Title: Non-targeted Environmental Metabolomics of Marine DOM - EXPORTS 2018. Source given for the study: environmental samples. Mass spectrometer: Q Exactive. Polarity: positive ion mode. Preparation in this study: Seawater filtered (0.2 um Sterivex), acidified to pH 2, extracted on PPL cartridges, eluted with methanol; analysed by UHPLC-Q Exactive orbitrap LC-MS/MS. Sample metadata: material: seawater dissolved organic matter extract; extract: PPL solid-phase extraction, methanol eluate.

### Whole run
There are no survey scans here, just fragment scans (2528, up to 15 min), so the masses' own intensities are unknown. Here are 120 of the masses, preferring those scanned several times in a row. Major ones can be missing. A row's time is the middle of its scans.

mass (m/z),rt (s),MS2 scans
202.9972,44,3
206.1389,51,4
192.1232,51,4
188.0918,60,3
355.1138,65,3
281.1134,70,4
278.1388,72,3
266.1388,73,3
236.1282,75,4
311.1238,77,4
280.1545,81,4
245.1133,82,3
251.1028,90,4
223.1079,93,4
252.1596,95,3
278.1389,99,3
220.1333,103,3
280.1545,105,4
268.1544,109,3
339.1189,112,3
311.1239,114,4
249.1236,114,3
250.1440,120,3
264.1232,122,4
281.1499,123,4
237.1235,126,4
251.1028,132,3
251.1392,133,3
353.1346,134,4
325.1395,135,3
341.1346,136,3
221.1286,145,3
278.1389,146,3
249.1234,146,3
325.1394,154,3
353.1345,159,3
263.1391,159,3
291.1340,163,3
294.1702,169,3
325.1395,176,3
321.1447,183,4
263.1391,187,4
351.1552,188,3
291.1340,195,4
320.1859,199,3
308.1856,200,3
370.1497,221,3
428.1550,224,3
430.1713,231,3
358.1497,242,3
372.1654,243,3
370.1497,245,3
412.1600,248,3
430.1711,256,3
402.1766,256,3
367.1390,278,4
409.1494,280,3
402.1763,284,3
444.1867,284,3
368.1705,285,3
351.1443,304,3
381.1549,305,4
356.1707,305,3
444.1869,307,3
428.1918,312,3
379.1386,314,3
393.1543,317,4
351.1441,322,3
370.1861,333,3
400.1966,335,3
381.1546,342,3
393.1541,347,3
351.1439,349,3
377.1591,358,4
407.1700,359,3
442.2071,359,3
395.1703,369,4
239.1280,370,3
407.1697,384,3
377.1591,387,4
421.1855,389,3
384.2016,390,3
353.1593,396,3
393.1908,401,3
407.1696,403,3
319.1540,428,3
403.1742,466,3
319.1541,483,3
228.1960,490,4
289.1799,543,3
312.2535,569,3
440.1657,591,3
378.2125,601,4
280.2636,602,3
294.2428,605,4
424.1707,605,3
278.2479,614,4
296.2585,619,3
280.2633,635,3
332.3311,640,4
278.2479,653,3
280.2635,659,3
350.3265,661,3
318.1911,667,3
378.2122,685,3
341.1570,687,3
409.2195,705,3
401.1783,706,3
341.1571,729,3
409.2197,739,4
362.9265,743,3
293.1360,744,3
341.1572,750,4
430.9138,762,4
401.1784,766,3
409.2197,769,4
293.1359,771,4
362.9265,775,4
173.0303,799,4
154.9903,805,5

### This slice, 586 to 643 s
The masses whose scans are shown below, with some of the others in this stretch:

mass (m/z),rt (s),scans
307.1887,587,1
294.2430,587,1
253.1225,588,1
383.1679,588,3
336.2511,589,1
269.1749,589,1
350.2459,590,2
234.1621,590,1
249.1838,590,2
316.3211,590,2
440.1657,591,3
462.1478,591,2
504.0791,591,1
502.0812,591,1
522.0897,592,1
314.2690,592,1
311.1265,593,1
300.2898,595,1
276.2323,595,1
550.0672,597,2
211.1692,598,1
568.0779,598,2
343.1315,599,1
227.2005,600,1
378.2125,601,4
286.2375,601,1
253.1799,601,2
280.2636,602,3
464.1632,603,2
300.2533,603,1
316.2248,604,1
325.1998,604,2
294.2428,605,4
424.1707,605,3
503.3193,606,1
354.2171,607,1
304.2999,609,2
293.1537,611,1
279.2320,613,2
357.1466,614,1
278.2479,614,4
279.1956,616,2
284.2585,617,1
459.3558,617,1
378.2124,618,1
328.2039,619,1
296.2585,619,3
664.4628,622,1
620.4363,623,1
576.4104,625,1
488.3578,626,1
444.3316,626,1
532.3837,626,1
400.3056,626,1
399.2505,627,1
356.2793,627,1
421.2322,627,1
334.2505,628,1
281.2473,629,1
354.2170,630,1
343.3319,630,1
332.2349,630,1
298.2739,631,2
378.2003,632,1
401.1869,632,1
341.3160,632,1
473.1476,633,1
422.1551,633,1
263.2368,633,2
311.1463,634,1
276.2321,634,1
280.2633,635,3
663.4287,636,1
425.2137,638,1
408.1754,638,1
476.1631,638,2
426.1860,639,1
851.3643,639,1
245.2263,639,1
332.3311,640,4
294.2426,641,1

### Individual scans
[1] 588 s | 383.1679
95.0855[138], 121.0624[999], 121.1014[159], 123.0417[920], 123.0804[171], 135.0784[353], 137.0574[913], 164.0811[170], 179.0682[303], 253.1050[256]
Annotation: Tentative composition C17H28NaO8+. A better scan would help confirm this.
Annotated peaks:
  95.0855: C7H11+
  121.0624: C6H10NaO+
  121.1014: C9H13+
  123.0417: C5H8NaO2+
  135.0784: C7H12NaO+
  137.0574: C6H10NaO2+
  179.0682: C8H12NaO3+
  253.1050: C11H18NaO5+

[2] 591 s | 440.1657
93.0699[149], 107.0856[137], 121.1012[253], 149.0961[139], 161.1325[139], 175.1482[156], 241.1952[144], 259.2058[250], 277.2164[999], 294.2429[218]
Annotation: Tentative composition C22H31ClNO4S+.
Ranked candidates for C22H30ClNO4S [M+H]+:
  Cc1cc(Cl)ccc1S(=O)(=O)NCC1C2CCC(CC2)C1C=CCCCC(=O)O, p=0.12
  other, p=0.88
Annotated peaks:
  93.0699: C7H9+
  107.0856: C8H11+
  121.1012: C9H13+
  149.0961: C10H13O+
  161.1325: C12H17+
  175.1482: C13H19+
  241.1952: C18H25+
  259.2058: C18H27O+
  277.2164: C18H29O2+

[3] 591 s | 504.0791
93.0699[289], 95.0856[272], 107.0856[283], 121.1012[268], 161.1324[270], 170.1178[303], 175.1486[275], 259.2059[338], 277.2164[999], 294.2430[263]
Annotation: Low-mass fragments fit 170.1178 C9H16NO2+, 161.1324 C12H17+, 121.1012 C9H13+, 107.0856 C8H11+, 95.0856 C7H11+, 93.0699 C7H9+.

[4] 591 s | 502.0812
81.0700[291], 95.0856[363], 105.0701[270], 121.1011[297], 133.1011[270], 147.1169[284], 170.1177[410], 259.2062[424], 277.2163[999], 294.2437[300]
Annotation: Low-mass fragments fit 170.1177 C9H16NO2+, 147.1169 C11H15+, 133.1011 C10H13+, 121.1011 C9H13+, 105.0701 C8H9+, 95.0856 C7H11+, 81.0700 C6H9+.

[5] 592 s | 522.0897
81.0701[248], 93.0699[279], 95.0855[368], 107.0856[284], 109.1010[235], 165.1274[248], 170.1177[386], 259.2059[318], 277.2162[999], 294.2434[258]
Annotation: Low-mass fragments fit 170.1177 C9H16NO2+, 165.1274 C11H17O+, 109.1010 C8H13+, 107.0856 C8H11+, 95.0855 C7H11+, 93.0699 C7H9+, 81.0701 C6H9+.

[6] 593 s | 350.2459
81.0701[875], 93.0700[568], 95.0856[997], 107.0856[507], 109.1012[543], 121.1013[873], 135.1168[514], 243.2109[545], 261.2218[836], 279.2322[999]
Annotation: Low-mass fragments fit 135.1168 C10H15+, 121.1013 C9H13+, 109.1012 C8H13+, 107.0856 C8H11+, 95.0856 C7H11+, 93.0700 C7H9+, 81.0701 C6H9+.

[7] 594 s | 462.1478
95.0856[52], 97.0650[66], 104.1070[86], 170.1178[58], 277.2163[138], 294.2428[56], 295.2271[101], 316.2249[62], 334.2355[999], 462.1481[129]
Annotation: Low-mass fragments fit 170.1178 C9H16NO2+, 104.1070 C5H14NO+, 97.0650 C6H9O+, 95.0856 C7H11+.

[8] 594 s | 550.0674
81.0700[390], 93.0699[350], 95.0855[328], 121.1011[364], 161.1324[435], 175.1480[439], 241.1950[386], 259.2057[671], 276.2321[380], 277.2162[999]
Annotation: Low-mass fragments fit 161.1324 C12H17+, 121.1011 C9H13+, 95.0855 C7H11+, 93.0699 C7H9+, 81.0700 C6H9+.

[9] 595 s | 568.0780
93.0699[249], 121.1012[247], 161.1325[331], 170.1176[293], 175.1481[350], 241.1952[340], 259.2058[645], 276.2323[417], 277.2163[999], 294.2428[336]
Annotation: Low-mass fragments fit 170.1176 C9H16NO2+, 161.1325 C12H17+, 121.1012 C9H13+, 93.0699 C7H9+.

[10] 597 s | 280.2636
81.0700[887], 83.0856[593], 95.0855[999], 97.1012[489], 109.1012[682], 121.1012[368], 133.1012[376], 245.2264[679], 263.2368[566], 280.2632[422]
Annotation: Probably FA 18:2 amide, C18H33NO, as [M+H]+.
Annotated peaks:
  81.0700: C6H9+
  83.0856: C6H11+
  95.0855: C7H11+
  97.1012: C7H13+
  109.1012: C8H13+
  121.1012: C9H13+
  133.1012: C10H13+
  245.2264: C18H29+ (loss of H2O + NH3)
  263.2368: C18H31O+ (loss of NH3)
  280.2632: C18H34NO+ (precursor)

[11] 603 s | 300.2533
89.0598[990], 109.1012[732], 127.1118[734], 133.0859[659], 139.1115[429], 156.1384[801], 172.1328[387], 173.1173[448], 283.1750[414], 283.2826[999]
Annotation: Composition C17H34NO3+; not identified further.
Annotated peaks:
  109.1012: C8H13+
  127.1118: C8H15O+
  139.1115: C9H15O+
  156.1384: C9H18NO+
  172.1328: C9H18NO2+
  173.1173: C9H17O3+

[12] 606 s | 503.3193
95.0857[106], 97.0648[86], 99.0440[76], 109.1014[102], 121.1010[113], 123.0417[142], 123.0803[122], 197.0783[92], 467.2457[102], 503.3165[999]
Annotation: Ion C24H48NaO9+, likely [M+Na]+ of C24H48O9; structure open. Another ion of the same compound would help confirm this.
Annotated peaks:
  95.0857: C7H11+
  97.0648: C6H9O+
  99.0440: C5H7O2+
  109.1014: C8H13+
  121.1010: C9H13+
  123.0417: C5H8NaO2+
  197.0783: C8H14NaO4+
  503.3165: C24H48NaO9+ (precursor)

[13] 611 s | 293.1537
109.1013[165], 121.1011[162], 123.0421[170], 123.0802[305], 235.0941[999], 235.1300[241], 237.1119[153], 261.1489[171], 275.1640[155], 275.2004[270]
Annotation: Low-mass fragments fit 121.1011 C9H13+, 109.1013 C8H13+.

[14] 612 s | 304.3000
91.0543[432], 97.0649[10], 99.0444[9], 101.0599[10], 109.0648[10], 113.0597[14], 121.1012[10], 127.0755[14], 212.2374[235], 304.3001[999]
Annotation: Benzododecinium, CCCCCCCCCCCC[N+](C)(C)Cc1ccccc1 or a close isomer (C21H38N, [M]+). Likely class: Benzene and substituted derivatives.
Annotated peaks:
  91.0543: C7H7+
  212.2374: C14H30N+ (loss of C7H8)
  304.3001: C21H38N+ (precursor)

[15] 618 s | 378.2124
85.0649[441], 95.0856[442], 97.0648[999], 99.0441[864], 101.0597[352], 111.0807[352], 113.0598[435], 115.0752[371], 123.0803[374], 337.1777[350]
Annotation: Composition C17H32NO8+; not identified further.
Ranked candidates for C17H28O8 [M+NH4]+:
  C(OCC(COCC1CO1)(COCC1CO1)COCC1CO1)C1CO1, p=0.25
  other, p=0.75
Annotated peaks:
  85.0649: C5H9O+
  95.0856: C7H11+
  97.0648: C6H9O+
  99.0441: C5H7O2+
  101.0597: C5H9O2+
  111.0807: C7H11O+
  113.0598: C6H9O2+
  115.0752: C6H11O2+

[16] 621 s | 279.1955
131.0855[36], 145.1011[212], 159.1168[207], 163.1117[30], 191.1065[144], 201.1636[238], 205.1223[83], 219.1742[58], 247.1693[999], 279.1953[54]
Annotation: Composition C17H27O3+; not identified further.
Annotated peaks:
  145.1011: C11H13+
  159.1168: C12H15+
  191.1065: C12H15O2+ (loss of C5H12O)
  201.1636: C15H21+ (loss of C2H6O3)
  205.1223: C13H17O2+ (loss of C4H10O)
  219.1742: C15H23O+ (loss of C2H4O2)
  247.1693: C16H23O2+ (loss of CH4O)
  279.1953: C17H27O3+ (precursor)

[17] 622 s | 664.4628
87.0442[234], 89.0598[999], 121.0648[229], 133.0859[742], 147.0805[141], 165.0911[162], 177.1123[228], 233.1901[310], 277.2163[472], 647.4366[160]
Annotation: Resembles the [M+NH4]+ spectrum of Nonoxynol-9 (CCCCCCCCCc1ccc(OCCOCCOCCOCCOCCOCCOCCOCCOCCO)cc1, m/z 634.4525); the precursor differs by +CH2O. Formula C34H62O11, [M+NH4]+. The scaffold is a hypothesis.
Annotated peaks:
  87.0442: C4H7O2+
  89.0598: C4H9O2+
  121.0648: C8H9O+
  133.0859: C6H13O3+
  147.0805: C10H11O+
  165.0911: C10H13O2+
  177.1123: C8H17O4+
  277.2163: C18H29O2+
  647.4366: C34H63O11+ (loss of NH3)

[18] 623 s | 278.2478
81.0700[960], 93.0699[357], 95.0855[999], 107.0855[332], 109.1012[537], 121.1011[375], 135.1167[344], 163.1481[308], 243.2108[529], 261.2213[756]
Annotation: Composition C18H32NO+; not identified further.
Annotated peaks:
  81.0700: C6H9+
  93.0699: C7H9+
  95.0855: C7H11+
  107.0855: C8H11+
  109.1012: C8H13+
  121.1011: C9H13+
  135.1167: C10H15+
  163.1481: C12H19+
  243.2108: C18H27+ (loss of H2O + NH3)
  261.2213: C18H29O+ (loss of NH3)

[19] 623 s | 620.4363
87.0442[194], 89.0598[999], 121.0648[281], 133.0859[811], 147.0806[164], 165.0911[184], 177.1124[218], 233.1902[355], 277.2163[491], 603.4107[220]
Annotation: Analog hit: Nonoxynol-9 | CCCCCCCCCc1ccc(OCCOCCOCCOCCOCCOCCOCCOCCOCCO)cc1 | [M+NH4]+ | delta -14.0157 | -CH2. Likely C32H58O10, observed as [M+NH4]+. Probably one CH2 fewer (demethylated form or lower homolog); the site is not known. The formula is firmer than the structure.
Annotated peaks:
  87.0442: C4H7O2+
  89.0598: C4H9O2+
  121.0648: C8H9O+
  133.0859: C6H13O3+
  147.0806: C10H11O+
  165.0911: C10H13O2+
  177.1124: C8H17O4+
  233.1902: C16H25O+
  277.2163: C18H29O2+
  603.4107: C32H59O10+ (loss of NH3)

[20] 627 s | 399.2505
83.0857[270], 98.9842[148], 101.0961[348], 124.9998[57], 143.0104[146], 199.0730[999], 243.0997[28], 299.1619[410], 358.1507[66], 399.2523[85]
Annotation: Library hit: Tri(butoxyethyl)phosphate; C18H39O7P; [M+H]+; CCCCOCCOP(=O)(OCCOCCCC)OCCOCCCC. Class: Organic phosphoric acids and derivatives.
Annotated peaks:
  83.0857: C6H11+
  98.9842: H4O4P+
  101.0961: C6H13O+ (*CCOCCCC)
  124.9998: C2H6O4P+
  143.0104: C2H8O5P+
  199.0730: C6H16O5P+
  243.0997: C8H20O6P+
  299.1619: C12H28O6P+ (*OP(=O)(OCCOCCCC)OCCOCCCC)
  399.2523: C18H40O7P+ (precursor)

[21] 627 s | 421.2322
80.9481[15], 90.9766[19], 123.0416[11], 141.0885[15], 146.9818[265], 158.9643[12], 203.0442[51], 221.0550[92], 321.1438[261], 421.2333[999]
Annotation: Elutes with scan 20, and the two masses fit one molecule, C18H39O7P, as [M+H]+ there and [M+Na]+ here. So this ion is probably C18H39NaO7P+.
Ranked candidates for C18H39O7P [M+Na]+:
  Tri(butoxyethyl)phosphate, CCCCOCCOP(=O)(OCCOCCCC)OCCOCCCC, p=0.17
  other, p=0.83
Annotated peaks:
  141.0885: C6H14NaO2+
  146.9818: C2H5NaO4P+
  203.0442: C6H13NaO4P+
  221.0550: C6H15NaO5P+
  321.1438: C12H27NaO6P+
  421.2333: C18H39NaO7P+ (precursor)

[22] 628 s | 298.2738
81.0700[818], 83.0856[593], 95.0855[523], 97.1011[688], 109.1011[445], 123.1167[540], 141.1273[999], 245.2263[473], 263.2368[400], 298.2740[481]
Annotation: Composition C18H36NO2+; not identified further. Likely class: Fatty Acyls.
Annotated peaks:
  81.0700: C6H9+
  83.0856: C6H11+
  95.0855: C7H11+
  97.1011: C7H13+
  109.1011: C8H13+
  123.1167: C9H15+
  141.1273: C9H17O+
  245.2263: C18H29+ (loss of 2 H2O + NH3)
  263.2368: C18H31O+ (loss of H2O + NH3)
  298.2740: C18H36NO2+ (precursor)

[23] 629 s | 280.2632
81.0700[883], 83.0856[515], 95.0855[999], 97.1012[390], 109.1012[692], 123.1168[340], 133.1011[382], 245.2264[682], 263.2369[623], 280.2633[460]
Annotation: Composition C18H34NO+; not identified further. Likely class: Fatty Acyls.
Annotated peaks:
  81.0700: C6H9+
  83.0856: C6H11+
  95.0855: C7H11+
  97.1012: C7H13+
  109.1012: C8H13+
  123.1168: C9H15+
  133.1011: C10H13+
  245.2264: C18H29+ (loss of H2O + NH3)
  263.2369: C18H31O+ (loss of NH3)
  280.2633: C18H34NO+ (precursor)

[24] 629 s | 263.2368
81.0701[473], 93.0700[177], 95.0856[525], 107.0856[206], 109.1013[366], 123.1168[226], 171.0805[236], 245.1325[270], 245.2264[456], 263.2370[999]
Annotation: Composition C18H31O+; not identified further. Likely class: Fatty Acyls.
Annotated peaks:
  81.0701: C6H9+
  93.0700: C7H9+
  95.0856: C7H11+
  107.0856: C8H11+
  109.1013: C8H13+
  123.1168: C9H15+
  245.2264: C18H29+ (loss of H2O)
  263.2370: C18H31O+ (precursor)

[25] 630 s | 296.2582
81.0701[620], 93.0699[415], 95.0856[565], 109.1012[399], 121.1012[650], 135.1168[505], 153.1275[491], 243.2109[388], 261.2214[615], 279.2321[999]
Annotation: Composition C18H34NO2+; not identified further.
Annotated peaks:
  81.0701: C6H9+
  93.0699: C7H9+
  95.0856: C7H11+
  109.1012: C8H13+
  121.1012: C9H13+
  135.1168: C10H15+
  153.1275: C10H17O+
  243.2109: C18H27+ (loss of 2 H2O + NH3)
  261.2214: C18H29O+ (loss of H2O + NH3)
  279.2321: C18H31O2+ (loss of NH3)

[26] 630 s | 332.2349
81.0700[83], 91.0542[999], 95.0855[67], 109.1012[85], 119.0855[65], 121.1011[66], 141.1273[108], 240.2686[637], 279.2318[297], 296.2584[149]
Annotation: Neutral losses: HCl to 296.2584. Low-mass fragments fit 141.1273 C9H17O+, 121.1011 C9H13+, 119.0855 C9H11+, 109.1012 C8H13+, 95.0855 C7H11+, 91.0542 C7H7+, 81.0700 C6H9+.

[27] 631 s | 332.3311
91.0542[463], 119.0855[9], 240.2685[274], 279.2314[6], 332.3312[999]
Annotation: Benzyl-dimethyl-tetradecylammonium, CCCCCCCCCCCCCC[N+](C)(C)Cc1ccccc1 or a close isomer (C23H42N, [M]+). Likely class: Benzene and substituted derivatives.
Annotated peaks:
  91.0542: C7H7+
  240.2685: C16H34N+ (loss of C7H8)
  332.3312: C23H42N+ (precursor)

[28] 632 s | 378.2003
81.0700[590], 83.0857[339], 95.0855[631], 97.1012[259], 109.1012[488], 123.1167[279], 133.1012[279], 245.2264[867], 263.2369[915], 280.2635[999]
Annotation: Low-mass fragments fit 133.1012 C10H13+, 123.1167 C9H15+, 109.1012 C8H13+, 97.1012 C7H13+, 95.0855 C7H11+, 83.0857 C6H11+, 81.0700 C6H9+.

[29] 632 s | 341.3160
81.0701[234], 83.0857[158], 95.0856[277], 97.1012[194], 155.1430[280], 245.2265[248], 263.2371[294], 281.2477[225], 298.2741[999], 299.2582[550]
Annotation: Low-mass fragments fit 155.1430 C10H19O+, 97.1012 C7H13+, 95.0856 C7H11+, 83.0857 C6H11+, 81.0701 C6H9+.

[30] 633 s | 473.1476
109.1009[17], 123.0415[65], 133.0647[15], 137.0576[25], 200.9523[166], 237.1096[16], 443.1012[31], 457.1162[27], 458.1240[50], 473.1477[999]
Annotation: Low-mass fragments fit 109.1009 C8H13+.

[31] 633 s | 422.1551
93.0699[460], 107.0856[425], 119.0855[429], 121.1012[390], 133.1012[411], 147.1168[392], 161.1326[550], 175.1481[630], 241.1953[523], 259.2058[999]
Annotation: Low-mass fragments fit 161.1326 C12H17+, 147.1168 C11H15+, 133.1012 C10H13+, 121.1012 C9H13+, 119.0855 C9H11+, 107.0856 C8H11+, 93.0699 C7H9+. Formula candidates: C15H30NNaO9P+ 0.22; C21H29NO4PS+ 0.09.

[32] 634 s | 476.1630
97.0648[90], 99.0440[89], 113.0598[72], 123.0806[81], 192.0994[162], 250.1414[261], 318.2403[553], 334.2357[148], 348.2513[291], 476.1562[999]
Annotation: Low-mass fragments fit 113.0598 C6H9O2+, 99.0440 C5H7O2+, 97.0648 C6H9O+.

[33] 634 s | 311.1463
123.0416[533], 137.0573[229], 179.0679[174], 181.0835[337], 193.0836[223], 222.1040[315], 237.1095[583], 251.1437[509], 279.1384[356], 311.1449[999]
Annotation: Ion C14H24NaO6+, likely [M+Na]+ of C14H24O6; structure open.
Annotated peaks:
  123.0416: C5H8NaO2+
  137.0573: C6H10NaO2+
  179.0679: C8H12NaO3+
  181.0835: C8H14NaO3+
  193.0836: C9H14NaO3+
  237.1095: C11H18NaO4+ (loss of C3H6O2)
  311.1449: C14H24NaO6+ (precursor)

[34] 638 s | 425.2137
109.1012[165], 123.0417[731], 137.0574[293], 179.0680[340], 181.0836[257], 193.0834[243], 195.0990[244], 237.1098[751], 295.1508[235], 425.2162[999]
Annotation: Ion C20H34NaO8+, likely [M+Na]+ of C20H34O8; structure open.
Annotated peaks:
  109.1012: C8H13+
  123.0417: C5H8NaO2+
  137.0574: C6H10NaO2+
  179.0680: C8H12NaO3+
  181.0836: C8H14NaO3+
  193.0834: C9H14NaO3+
  195.0990: C9H16NaO3+
  237.1098: C11H18NaO4+
  295.1508: C14H24NaO5+
  425.2162: C20H34NaO8+ (precursor)

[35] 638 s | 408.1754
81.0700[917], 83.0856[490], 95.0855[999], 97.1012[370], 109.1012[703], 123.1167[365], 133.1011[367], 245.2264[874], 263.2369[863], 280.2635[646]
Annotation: Low-mass fragments fit 133.1011 C10H13+, 123.1167 C9H15+, 109.1012 C8H13+, 97.1012 C7H13+, 95.0855 C7H11+, 83.0856 C6H11+, 81.0700 C6H9+. Formula candidates: C22H31ClNO2S+ 0.13.

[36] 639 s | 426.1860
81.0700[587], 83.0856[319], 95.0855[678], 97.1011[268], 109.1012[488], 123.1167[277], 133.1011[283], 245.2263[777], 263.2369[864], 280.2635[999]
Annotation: Low-mass fragments fit 133.1011 C10H13+, 123.1167 C9H15+, 109.1012 C8H13+, 97.1011 C7H13+, 95.0855 C7H11+, 83.0856 C6H11+, 81.0700 C6H9+.

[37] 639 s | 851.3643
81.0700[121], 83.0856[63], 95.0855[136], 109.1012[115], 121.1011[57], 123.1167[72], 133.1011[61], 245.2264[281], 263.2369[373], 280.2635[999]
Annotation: Low-mass fragments fit 133.1011 C10H13+, 123.1167 C9H15+, 121.1011 C9H13+, 109.1012 C8H13+, 95.0855 C7H11+, 83.0856 C6H11+, 81.0700 C6H9+.

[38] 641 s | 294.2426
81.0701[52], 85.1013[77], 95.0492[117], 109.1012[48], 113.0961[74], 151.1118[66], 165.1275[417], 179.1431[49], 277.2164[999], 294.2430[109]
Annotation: Composition C18H32NO2+; not identified further.
Annotated peaks:
  81.0701: C6H9+
  85.1013: C6H13+
  95.0492: C6H7O+
  109.1012: C8H13+
  113.0961: C7H13O+
  151.1118: C10H15O+
  165.1275: C11H17O+
  179.1431: C12H19O+
  277.2164: C18H29O2+ (loss of NH3)
  294.2430: C18H32NO2+ (precursor)

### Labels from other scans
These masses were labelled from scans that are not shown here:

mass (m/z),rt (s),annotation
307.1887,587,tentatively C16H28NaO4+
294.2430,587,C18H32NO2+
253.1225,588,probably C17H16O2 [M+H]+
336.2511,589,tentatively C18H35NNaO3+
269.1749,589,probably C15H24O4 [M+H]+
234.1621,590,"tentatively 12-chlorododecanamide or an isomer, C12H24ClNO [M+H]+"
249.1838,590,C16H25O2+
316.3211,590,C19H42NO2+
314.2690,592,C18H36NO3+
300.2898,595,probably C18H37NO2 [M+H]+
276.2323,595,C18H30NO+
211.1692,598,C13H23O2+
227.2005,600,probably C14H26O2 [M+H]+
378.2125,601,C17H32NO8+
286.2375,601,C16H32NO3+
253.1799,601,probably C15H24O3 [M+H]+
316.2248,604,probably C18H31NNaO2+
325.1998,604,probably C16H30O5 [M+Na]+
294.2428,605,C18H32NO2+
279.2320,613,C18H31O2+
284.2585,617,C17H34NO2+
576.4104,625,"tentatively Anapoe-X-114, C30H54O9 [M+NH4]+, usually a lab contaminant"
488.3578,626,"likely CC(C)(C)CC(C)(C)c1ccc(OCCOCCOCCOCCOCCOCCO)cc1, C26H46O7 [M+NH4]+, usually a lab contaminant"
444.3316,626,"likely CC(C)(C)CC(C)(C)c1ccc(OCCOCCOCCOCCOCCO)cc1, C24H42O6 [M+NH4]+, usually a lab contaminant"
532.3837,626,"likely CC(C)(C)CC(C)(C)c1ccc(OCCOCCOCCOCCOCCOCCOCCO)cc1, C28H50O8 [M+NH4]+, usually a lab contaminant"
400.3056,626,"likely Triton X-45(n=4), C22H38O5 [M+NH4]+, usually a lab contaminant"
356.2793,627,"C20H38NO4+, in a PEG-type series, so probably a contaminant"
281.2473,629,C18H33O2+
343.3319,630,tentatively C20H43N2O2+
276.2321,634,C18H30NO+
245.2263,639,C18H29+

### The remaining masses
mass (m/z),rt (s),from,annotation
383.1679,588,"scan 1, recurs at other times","tentatively C17H28NaO8+ (perhaps background, or a peak's tail)"
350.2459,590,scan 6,unassigned
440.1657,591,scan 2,tentatively C22H31ClNO4S+
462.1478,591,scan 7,unassigned
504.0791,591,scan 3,unassigned
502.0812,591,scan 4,unassigned
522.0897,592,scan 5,unassigned
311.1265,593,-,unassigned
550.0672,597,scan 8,unassigned
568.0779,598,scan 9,unassigned
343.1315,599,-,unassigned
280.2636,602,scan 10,"likely FA 18:2 amide, C18H33NO [M+H]+"
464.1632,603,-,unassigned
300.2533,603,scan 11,C17H34NO3+
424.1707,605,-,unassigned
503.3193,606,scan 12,probably C24H48O9 [M+Na]+
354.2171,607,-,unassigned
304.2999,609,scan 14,"Benzododecinium or an isomer, C21H38N [M]+, usually a lab contaminant"
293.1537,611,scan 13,unassigned
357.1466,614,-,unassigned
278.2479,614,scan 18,C18H32NO+
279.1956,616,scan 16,C17H27O3+
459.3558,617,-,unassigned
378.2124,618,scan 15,C17H32NO8+
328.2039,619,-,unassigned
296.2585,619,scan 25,C18H34NO2+
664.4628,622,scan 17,"probably C34H62O11 [M+NH4]+, in a PEG-type series, so probably a contaminant"
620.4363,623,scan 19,"probably C32H58O10 [M+NH4]+, in a PEG-type series, so probably a contaminant"
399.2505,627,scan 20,"putatively Tri(butoxyethyl)phosphate, C18H39O7P [M+H]+, usually a lab contaminant"
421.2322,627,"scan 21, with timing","probably [M+Na]+ of the molecule that gives 399.2505 (putatively Tri(butoxyethyl)phosphate), usually a lab contaminant"
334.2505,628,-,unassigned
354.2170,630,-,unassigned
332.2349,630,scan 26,unassigned
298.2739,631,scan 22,C18H36NO2+
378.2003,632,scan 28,unassigned
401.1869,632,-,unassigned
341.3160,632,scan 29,unassigned
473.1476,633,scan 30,unassigned
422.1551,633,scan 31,unassigned
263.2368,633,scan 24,C18H31O+
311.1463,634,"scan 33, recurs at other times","probably C14H24O6 [M+Na]+ (perhaps background, or a peak's tail)"
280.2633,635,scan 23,C18H34NO+
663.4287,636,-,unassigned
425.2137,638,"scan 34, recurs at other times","probably C20H34O8 [M+Na]+ (perhaps background, or a peak's tail)"
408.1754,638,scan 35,unassigned
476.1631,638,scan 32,unassigned
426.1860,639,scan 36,unassigned
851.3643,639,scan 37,unassigned
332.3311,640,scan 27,"Benzyl-dimethyl-tetradecylammonium or an isomer, C23H42N [M]+, usually a lab contaminant"
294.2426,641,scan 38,C18H32NO2+

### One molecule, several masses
- At 627 s, 2 masses probably come from one molecule, putatively Tri(butoxyethyl)phosphate (C18H39O7P), usually a lab contaminant: 399.2505 [M+H]+ and 421.2322 [M+Na]+.